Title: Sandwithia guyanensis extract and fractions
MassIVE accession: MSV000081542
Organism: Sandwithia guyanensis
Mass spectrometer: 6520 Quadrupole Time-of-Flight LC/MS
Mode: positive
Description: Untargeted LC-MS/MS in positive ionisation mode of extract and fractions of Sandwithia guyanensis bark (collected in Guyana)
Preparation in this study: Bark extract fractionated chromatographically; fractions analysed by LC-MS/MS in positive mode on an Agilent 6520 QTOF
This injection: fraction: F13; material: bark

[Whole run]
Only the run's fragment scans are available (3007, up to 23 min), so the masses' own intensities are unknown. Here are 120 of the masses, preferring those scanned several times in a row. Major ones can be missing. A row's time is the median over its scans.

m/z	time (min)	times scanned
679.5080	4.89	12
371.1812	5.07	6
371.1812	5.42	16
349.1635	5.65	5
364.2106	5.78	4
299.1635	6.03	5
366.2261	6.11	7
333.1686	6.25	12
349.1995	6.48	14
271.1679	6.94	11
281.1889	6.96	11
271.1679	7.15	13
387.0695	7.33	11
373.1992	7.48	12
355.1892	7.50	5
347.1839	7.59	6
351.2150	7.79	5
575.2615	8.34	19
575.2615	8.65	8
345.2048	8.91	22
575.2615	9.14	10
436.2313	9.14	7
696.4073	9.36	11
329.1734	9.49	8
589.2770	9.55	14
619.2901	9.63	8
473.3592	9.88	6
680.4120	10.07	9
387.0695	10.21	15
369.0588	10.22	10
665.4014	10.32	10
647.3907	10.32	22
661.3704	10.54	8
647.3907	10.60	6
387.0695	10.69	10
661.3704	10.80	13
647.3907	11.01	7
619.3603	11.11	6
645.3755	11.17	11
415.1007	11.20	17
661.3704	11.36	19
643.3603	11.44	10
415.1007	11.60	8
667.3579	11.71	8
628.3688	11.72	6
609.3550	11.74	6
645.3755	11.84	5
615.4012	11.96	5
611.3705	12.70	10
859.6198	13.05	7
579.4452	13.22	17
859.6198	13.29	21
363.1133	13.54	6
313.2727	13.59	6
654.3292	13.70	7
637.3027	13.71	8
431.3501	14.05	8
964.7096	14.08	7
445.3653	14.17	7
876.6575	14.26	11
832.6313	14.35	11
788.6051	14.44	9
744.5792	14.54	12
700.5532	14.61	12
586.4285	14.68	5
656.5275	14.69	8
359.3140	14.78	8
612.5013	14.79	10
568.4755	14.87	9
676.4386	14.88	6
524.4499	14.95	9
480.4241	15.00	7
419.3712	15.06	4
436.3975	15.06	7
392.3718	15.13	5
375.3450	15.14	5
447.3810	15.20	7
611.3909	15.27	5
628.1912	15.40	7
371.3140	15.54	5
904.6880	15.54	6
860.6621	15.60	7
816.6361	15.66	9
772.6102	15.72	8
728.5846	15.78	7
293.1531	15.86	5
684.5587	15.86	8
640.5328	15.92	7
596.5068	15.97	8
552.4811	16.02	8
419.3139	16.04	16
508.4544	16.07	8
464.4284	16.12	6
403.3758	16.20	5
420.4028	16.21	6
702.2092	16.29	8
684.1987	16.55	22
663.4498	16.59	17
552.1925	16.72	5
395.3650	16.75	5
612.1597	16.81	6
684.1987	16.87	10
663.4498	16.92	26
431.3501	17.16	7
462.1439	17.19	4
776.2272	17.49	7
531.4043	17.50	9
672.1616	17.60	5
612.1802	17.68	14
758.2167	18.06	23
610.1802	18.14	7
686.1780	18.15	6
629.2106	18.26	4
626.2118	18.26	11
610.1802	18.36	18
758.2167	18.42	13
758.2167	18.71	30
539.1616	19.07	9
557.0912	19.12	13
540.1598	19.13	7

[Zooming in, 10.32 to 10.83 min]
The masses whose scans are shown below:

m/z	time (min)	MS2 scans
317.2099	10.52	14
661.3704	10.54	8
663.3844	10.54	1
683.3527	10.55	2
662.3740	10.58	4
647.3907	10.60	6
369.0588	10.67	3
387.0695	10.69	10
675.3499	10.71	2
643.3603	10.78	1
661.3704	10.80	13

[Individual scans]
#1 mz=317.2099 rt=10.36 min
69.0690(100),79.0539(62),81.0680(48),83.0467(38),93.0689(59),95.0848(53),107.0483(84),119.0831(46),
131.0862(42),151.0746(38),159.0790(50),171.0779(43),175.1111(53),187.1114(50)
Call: Ion formula C20H29O3+; adduct and structure open.
Peak formulas, by exact mass:
69.0690 = C5H9+
79.0539 = C6H7+
95.0848 = C7H11+
107.0483 = C7H7O+
131.0862 = C10H11+ (C10H18O3 lost)
151.0746 = C9H11O2+ (C11H18O lost)
175.1111 = C12H15O+ (C8H14O2 lost)
187.1114 = C13H15O+ (C7H14O2 lost)
Candidates for C20H28O3 [M+H]+, with the chance of each:
5,6-epoxyretinoate, CC(C=CC12OC1(C)CCCC2(C)C)=CC=CC(C)=CC(=O)O, p=9%
hydroxyretinoate, CC(C=CC1=C(C)C(O)CCC1(C)C)=CC=CC(C)=CC(=O)O, p=4%
18-hydroxyretinoate, CC(C=CC1=C(CO)CCCC1(C)C)=CC=CC(C)=CC(=O)O, p=4%
something else, p=83%

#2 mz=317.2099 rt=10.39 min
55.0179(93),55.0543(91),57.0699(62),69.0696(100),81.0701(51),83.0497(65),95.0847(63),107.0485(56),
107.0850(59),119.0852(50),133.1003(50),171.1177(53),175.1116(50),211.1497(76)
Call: C20H29O3+; most likely C20H28O3 as [M+H]+. No structure assigned.
Peak formulas, by exact mass:
55.0179 = C3H3O+
55.0543 = C4H7+
57.0699 = C4H9+
69.0696 = C5H9+
81.0701 = C6H9+
83.0497 = C5H7O+
95.0847 = C7H11+
107.0485 = C7H7O+
107.0850 = C8H11+
119.0852 = C9H11+ (C11H18O3 lost)
133.1003 = C10H13+ (C10H16O3 lost)
171.1177 = C13H15+ (C7H14O3 lost)
175.1116 = C12H15O+ (C8H14O2 lost)
Candidates for C20H28O3 [M+H]+, with the chance of each:
CC(C)c1cc(C=O)c(C2(C)CCCC(C)(C)C2C=O)cc1O, p=4%
6-Hydroxysugiol, CC(C)c1cc2c(cc1O)C1(C)CCCC(C)(C)C1C(O)C2=O, p=4%
20-deoxocarnosol, CC(C)c1cc2c(c(O)c1O)C13CCCC(C)(C)C1CC2OC3, p=4%
CC(C)c1cc2c(cc1OO)C1(C)CCCC(C)(C)C1C(=O)C2, p=4%
Taxodone, CC(C)C1=CC2=CC(O)C3C(C)(C)CCCC3(C)C2=C(O)C1=O, p=3%
something else, p=81%

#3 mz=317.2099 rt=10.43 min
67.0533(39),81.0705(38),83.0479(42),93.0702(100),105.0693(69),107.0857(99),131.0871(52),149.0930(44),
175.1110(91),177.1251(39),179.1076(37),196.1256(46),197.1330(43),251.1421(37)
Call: C20H29O3+; most likely C20H28O3 as [M+H]+. No structure assigned.
Peak formulas, by exact mass:
67.0533 = C5H7+
81.0705 = C6H9+
93.0702 = C7H9+
105.0693 = C8H9+
107.0857 = C8H11+
175.1110 = C12H15O+ (C8H14O2 lost)
179.1076 = C11H15O2+ (C9H14O lost)
196.1256 = C15H16+•
197.1330 = C15H17+ (C5H12O3 lost)
251.1421 = C18H19O+
Candidates for C20H28O3 [M+H]+, with the chance of each:
CC(C)c1ccc2c(c1)C(O)CC1C(C)(C(=O)O)CCCC21C, p=8%
CC(C)(O)c1ccc2c(c1)CCC1C(C)(C(=O)O)CCCC21C, p=5%
something else, p=87%

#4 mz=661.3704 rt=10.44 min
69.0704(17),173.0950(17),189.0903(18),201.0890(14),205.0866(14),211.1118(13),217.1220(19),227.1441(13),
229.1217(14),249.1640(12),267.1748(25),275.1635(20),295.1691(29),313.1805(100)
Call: Ion formula probably C40H53O8+.
Peak formulas, by exact mass:
69.0704 = C5H9+
189.0903 = C12H13O2+
205.0866 = C12H13O3+
211.1118 = C15H15O+
217.1220 = C14H17O2+
227.1441 = C16H19O+
229.1217 = C15H17O2+
249.1640 = C19H21+
267.1748 = C19H23O+
275.1635 = C17H23O3+
295.1691 = C20H23O2+
313.1805 = C20H25O3+

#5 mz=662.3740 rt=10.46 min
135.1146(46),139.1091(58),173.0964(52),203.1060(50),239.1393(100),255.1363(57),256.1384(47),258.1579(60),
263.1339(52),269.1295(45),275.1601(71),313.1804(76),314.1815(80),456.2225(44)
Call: Ion formula probably C40H53O8+. The selected precursor is its M+1 isotope peak.

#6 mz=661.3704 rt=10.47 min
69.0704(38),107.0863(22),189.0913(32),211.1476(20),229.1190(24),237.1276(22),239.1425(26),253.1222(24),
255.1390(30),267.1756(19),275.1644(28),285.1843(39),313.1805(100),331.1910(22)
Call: Ion formula probably C40H53O8+.
Peak formulas, by exact mass:
69.0704 = C5H9+
107.0863 = C8H11+
189.0913 = C12H13O2+
211.1476 = C16H19+
237.1276 = C17H17O+
239.1425 = C17H19O+
253.1222 = C17H17O2+
255.1390 = C17H19O2+
267.1756 = C19H23O+
275.1644 = C17H23O3+
285.1843 = C19H25O2+
313.1805 = C20H25O3+
331.1910 = C20H27O4+

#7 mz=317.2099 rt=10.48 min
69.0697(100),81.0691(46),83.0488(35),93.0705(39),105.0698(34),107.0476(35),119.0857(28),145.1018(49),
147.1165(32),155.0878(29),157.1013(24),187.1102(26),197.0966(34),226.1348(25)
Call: Ion formula C20H29O3+; adduct and structure open.
Peak formulas, by exact mass:
69.0697 = C5H9+
81.0691 = C6H9+
83.0488 = C5H7O+
93.0705 = C7H9+
105.0698 = C8H9+
119.0857 = C9H11+ (C11H18O3 lost)
145.1018 = C11H13+ (C9H16O3 lost)
147.1165 = C11H15+ (C9H14O3 lost)
157.1013 = C12H13+ (C8H16O3 lost)
226.1348 = C16H18O+•

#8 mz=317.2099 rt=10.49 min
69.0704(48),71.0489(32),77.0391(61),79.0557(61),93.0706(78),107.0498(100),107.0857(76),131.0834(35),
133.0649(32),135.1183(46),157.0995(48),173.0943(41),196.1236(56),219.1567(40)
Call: Ion formula C20H29O3+; adduct and structure open.
Peak formulas, by exact mass:
69.0704 = C5H9+
71.0489 = C4H7O+
77.0391 = C6H5+
93.0706 = C7H9+
107.0498 = C7H7O+
107.0857 = C8H11+
133.0649 = C9H9O+ (C11H20O2 lost)

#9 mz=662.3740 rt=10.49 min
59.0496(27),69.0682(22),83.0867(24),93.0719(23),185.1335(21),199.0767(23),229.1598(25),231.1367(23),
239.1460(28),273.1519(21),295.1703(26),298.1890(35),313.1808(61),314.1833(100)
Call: Ion formula probably C40H53O8+. The selected precursor is its M+1 isotope peak.

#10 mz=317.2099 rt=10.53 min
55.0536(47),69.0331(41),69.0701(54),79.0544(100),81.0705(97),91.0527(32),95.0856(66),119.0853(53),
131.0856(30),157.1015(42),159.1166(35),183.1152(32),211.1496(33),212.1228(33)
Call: C20H29O3+; most likely C20H28O3 as [M+H]+. No structure assigned.
Peak formulas, by exact mass:
55.0536 = C4H7+
69.0331 = C4H5O+
69.0701 = C5H9+
79.0544 = C6H7+
81.0705 = C6H9+
95.0856 = C7H11+
119.0853 = C9H11+ (C11H18O3 lost)
131.0856 = C10H11+ (C10H18O3 lost)
157.1015 = C12H13+ (C8H16O3 lost)
159.1166 = C12H15+ (C8H14O3 lost)

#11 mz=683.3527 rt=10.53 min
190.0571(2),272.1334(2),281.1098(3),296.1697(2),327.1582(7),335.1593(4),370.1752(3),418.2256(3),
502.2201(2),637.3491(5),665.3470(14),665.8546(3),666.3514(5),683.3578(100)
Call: Ion formula probably C40H52NaO8+.
Peak formulas, by exact mass:
370.1752 = C20H27NaO5+•
418.2256 = C29H31NaO+•
637.3491 = C39H50NaO6+ (CH2O2 lost)
665.3470 = C40H50NaO7+ (H2O lost)
683.3578 = C40H52NaO8+ precursor

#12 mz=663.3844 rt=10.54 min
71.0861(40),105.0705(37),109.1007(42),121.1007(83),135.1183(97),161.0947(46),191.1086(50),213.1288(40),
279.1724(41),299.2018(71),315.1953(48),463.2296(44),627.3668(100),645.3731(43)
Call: Losses from the precursor: 2 H2O to 627.3668. Low-mass fragments fit 121.1007 C9H13+, 109.1007 C8H13+, 105.0705 C8H9+, 71.0861 C5H11+.

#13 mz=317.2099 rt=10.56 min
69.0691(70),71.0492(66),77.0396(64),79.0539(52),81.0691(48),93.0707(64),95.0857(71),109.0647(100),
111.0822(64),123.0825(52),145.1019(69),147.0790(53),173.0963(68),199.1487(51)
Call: Ion formula C20H29O3+; adduct and structure open.
Peak formulas, by exact mass:
69.0691 = C5H9+
71.0492 = C4H7O+
77.0396 = C6H5+
79.0539 = C6H7+
81.0691 = C6H9+
93.0707 = C7H9+
95.0857 = C7H11+
109.0647 = C7H9O+
145.1019 = C11H13+ (C9H16O3 lost)
173.0963 = C12H13O+ (C8H16O2 lost)
199.1487 = C15H19+ (C5H10O3 lost)

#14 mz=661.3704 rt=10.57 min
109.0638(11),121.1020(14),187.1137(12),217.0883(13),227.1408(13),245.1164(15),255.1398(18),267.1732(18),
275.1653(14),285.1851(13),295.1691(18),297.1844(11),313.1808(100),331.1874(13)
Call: Ion formula C40H53O8+; adduct and structure open.
Peak formulas, by exact mass:
121.1020 = C9H13+
245.1164 = C15H17O3+
275.1653 = C17H23O3+
285.1851 = C19H25O2+
295.1691 = C20H23O2+
297.1844 = C20H25O2+
313.1808 = C20H25O3+

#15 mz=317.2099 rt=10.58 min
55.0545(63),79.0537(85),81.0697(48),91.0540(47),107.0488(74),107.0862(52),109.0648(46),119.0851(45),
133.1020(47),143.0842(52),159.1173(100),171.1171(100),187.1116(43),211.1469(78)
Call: C20H29O3+; most likely C20H28O3 as [M+H]+. No structure assigned.
Peak formulas, by exact mass:
55.0545 = C4H7+
79.0537 = C6H7+
81.0697 = C6H9+
91.0540 = C7H7+
107.0488 = C7H7O+
107.0862 = C8H11+
109.0648 = C7H9O+
119.0851 = C9H11+ (C11H18O3 lost)
133.1020 = C10H13+ (C10H16O3 lost)
159.1173 = C12H15+ (C8H14O3 lost)
171.1171 = C13H15+ (C7H14O3 lost)
187.1116 = C13H15O+ (C7H14O2 lost)

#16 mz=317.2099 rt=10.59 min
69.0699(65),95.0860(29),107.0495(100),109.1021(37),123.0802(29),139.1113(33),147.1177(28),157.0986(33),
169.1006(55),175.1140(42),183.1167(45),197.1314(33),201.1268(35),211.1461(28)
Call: C20H29O3+; most likely C20H28O3 as [M+H]+. No structure assigned.
Peak formulas, by exact mass:
69.0699 = C5H9+
95.0860 = C7H11+
107.0495 = C7H7O+
109.1021 = C8H13+
123.0802 = C8H11O+ (C12H18O2 lost)
139.1113 = C9H15O+ (C11H14O2 lost)
147.1177 = C11H15+ (C9H14O3 lost)
169.1006 = C13H13+ (C7H16O3 lost)
183.1167 = C14H15+ (C6H14O3 lost)
201.1268 = C14H17O+ (C6H12O2 lost)
Candidates for C20H28O3 [M+H]+, with the chance of each:
CC(C)(O)c1ccc2c(c1)CCC1C(C)(C(=O)O)CCCC21C, p=16%
something else, p=84%

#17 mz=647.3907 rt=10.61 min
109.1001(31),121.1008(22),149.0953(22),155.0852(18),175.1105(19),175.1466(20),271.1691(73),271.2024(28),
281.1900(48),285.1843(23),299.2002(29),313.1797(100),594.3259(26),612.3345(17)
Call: Low-mass fragments fit 155.0852 C12H11+, 121.1008 C9H13+.

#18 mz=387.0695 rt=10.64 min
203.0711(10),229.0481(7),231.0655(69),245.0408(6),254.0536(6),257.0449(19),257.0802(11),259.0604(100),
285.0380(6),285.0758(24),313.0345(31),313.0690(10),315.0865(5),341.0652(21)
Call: Level 3: C19H14O9 | [M+H]+ | Stictic acid or isomer | COc1cc(C)c2c(c1C=O)Oc1c(c(C)c(O)c3c1C(O)OC3=O)OC2=O. (Organic oxygen compounds > Organooxygen compounds).
Peak formulas, by exact mass:
203.0711 = C12H11O3+ (C7H4O6 lost)
231.0655 = C13H11O4+ (C6H4O5 lost)
257.0449 = C14H9O5+ (C5H6O4 lost)
257.0802 = C15H13O4+ (C4H2O5 lost)
259.0604 = C14H11O5+ (C5H4O4 lost)
285.0758 = C16H13O5+ (C3H2O4 lost)
313.0345 = C16H9O7+ (C3H6O2 lost)
315.0865 = C17H15O6+ (C2O3 lost)
341.0652 = C18H13O7+ (CH2O2 lost)

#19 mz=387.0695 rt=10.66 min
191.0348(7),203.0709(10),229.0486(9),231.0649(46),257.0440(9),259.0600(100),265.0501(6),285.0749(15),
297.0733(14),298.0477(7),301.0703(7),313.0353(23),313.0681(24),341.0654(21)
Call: [M+H]+ of C19H14O9; probably Stictic acid, COc1cc(C)c2c(c1C=O)Oc1c(c(C)c(O)c3c1C(O)OC3=O)OC2=O or a near isomer. Class: Organooxygen compounds.
Peak formulas, by exact mass:
191.0348 = C10H7O4+ (C9H8O5 lost)
203.0709 = C12H11O3+ (C7H4O6 lost)
229.0486 = C13H9O4+ (C6H6O5 lost)
231.0649 = C13H11O4+ (C6H4O5 lost)
257.0440 = C14H9O5+ (C5H6O4 lost)
259.0600 = C14H11O5+ (C5H4O4 lost)
265.0501 = C16H9O4+ (C3H6O5 lost)
285.0749 = C16H13O5+ (C3H2O4 lost)
301.0703 = C16H13O6+ (C3H2O3 lost)
313.0353 = C16H9O7+ (C3H6O2 lost)
341.0654 = C18H13O7+ (CH2O2 lost)
Candidates for C19H14O9 [M+H]+, with the chance of each:
Stictic acid, COc1cc(C)c2c(c1C=O)Oc1c(c(C)c(O)c3c1C(O)OC3=O)OC2=O, p=46%
something else, p=54%

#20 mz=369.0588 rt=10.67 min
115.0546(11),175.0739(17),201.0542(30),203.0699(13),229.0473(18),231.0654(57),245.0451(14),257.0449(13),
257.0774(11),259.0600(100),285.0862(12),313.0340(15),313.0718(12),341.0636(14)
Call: Elutes with scan 19, and together they fit one molecule, C19H14O9, as [M+H]+ there and [M+H-H2O]+ here. The ion is then C19H13O8+.

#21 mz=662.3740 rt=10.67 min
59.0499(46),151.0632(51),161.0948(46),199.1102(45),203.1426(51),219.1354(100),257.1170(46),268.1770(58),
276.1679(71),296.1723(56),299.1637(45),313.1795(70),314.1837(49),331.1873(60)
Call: Ion formula probably C40H53O8+. The selected precursor is its M+1 isotope peak.

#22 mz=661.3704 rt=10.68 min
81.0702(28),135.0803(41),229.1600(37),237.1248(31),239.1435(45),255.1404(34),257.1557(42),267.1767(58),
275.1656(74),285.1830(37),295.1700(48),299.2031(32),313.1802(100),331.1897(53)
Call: Ion formula C40H53O8+; adduct and structure open.
Peak formulas, by exact mass:
81.0702 = C6H9+
135.0803 = C9H11O+
239.1435 = C17H19O+
295.1700 = C20H23O2+
313.1802 = C20H25O3+
331.1897 = C20H27O4+

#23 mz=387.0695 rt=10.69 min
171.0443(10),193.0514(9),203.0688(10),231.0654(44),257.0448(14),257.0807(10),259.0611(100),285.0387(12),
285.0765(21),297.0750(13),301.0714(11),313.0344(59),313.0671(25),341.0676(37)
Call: [M+H]+ of C19H14O9; probably Stictic acid, COc1cc(C)c2c(c1C=O)Oc1c(c(C)c(O)c3c1C(O)OC3=O)OC2=O or a near isomer. Class: Organooxygen compounds.
Peak formulas, by exact mass:
171.0443 = C11H7O2+
231.0654 = C13H11O4+ (C6H4O5 lost)
257.0448 = C14H9O5+ (C5H6O4 lost)
257.0807 = C15H13O4+ (C4H2O5 lost)
259.0611 = C14H11O5+ (C5H4O4 lost)
285.0387 = C15H9O6+ (C4H6O3 lost)
285.0765 = C16H13O5+ (C3H2O4 lost)
297.0750 = C17H13O5+ (C2H2O4 lost)
301.0714 = C16H13O6+ (C3H2O3 lost)
313.0344 = C16H9O7+ (C3H6O2 lost)
Candidates for C19H14O9 [M+H]+, with the chance of each:
Stictic acid, COc1cc(C)c2c(c1C=O)Oc1c(c(C)c(O)c3c1C(O)OC3=O)OC2=O, p=46%
something else, p=54%

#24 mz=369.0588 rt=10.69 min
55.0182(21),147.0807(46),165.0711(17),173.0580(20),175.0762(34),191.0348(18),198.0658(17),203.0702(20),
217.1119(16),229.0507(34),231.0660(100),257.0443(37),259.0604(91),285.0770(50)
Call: Elutes with scan 19, and together they fit one molecule, C19H14O9, as [M+H]+ there and [M+H-H2O]+ here. The ion is then C19H13O8+.

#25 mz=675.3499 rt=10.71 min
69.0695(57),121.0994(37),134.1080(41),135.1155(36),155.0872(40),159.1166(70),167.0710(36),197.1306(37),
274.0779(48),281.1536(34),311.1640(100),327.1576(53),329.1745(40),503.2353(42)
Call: Low-mass fragments fit 167.0710 C9H11O3+, 159.1166 C12H15+, 69.0695 C5H9+.

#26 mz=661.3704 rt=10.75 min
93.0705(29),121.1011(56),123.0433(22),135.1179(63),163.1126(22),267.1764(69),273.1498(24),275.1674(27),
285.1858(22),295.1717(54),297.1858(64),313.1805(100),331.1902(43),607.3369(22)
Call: Ion formula C40H53O8+; adduct and structure open.
Peak formulas, by exact mass:
93.0705 = C7H9+
121.1011 = C9H13+
123.0433 = C7H7O2+
163.1126 = C11H15O+
273.1498 = C17H21O3+
285.1858 = C19H25O2+
297.1858 = C20H25O2+
313.1805 = C20H25O3+
331.1902 = C20H27O4+

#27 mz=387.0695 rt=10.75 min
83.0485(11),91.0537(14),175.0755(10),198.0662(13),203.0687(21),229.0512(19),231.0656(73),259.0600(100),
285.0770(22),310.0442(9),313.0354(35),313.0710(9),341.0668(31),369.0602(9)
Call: [M+H]+ of C19H14O9. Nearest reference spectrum Stictic acid, C1(=O)OC(O)c2c3c(c(C)c(O)c21)OC(=O)c1c(C)cc(OC)c(C=O)c1O3; the fit is partial, so an isomer is as likely. Compound class: Organic oxygen compounds / Organooxygen compounds.
Peak formulas, by exact mass:
175.0755 = C11H11O2+
231.0656 = C13H11O4+ (C6H4O5 lost)
259.0600 = C14H11O5+ (C5H4O4 lost)
285.0770 = C16H13O5+ (C3H2O4 lost)
313.0354 = C16H9O7+ (C3H6O2 lost)
313.0710 = C17H13O6+ (C2H2O3 lost)
341.0668 = C18H13O7+ (CH2O2 lost)
369.0602 = C19H13O8+ (H2O lost)

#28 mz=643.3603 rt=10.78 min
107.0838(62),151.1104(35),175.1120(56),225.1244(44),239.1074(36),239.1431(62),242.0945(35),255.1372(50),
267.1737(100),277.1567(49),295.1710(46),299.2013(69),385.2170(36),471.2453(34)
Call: Ion formula probably C40H51O7+. Another ion of the same compound would help confirm this.

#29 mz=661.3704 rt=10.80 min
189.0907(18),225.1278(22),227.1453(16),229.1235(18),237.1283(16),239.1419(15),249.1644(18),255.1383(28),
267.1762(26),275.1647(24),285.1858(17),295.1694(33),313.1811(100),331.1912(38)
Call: Ion formula probably C40H53O8+. A better scan would help confirm this.
Peak formulas, by exact mass:
189.0907 = C12H13O2+
225.1278 = C16H17O+
237.1283 = C17H17O+
249.1644 = C19H21+
255.1383 = C17H19O2+
275.1647 = C17H23O3+
285.1858 = C19H25O2+
295.1694 = C20H23O2+
313.1811 = C20H25O3+
331.1912 = C20H27O4+

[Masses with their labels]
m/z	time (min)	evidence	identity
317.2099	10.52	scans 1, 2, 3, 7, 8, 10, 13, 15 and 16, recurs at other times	probably C20H28O3 [M+H]+ (perhaps background, or a peak's tail)
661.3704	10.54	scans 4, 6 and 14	tentatively C40H53O8+
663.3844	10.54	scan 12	unknown
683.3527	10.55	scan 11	tentatively C40H52NaO8+
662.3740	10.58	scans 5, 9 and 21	perhaps an isotope peak of C40H53O8+
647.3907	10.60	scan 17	unknown
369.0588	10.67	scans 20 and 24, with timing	probably [M+H-H2O]+ of the molecule that gives 387.0695 (likely Stictic acid or an isomer)
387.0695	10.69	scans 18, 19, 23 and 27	likely Stictic acid or an isomer, C19H14O9 [M+H]+
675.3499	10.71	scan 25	unknown
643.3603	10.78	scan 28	tentatively C40H51O7+
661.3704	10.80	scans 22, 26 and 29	C40H53O8+

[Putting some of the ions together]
- At 10.69 min, 2 masses probably come from one molecule, likely Stictic acid or an isomer (C19H14O9): 387.0695 [M+H]+ and 369.0588 [M+H-H2O]+.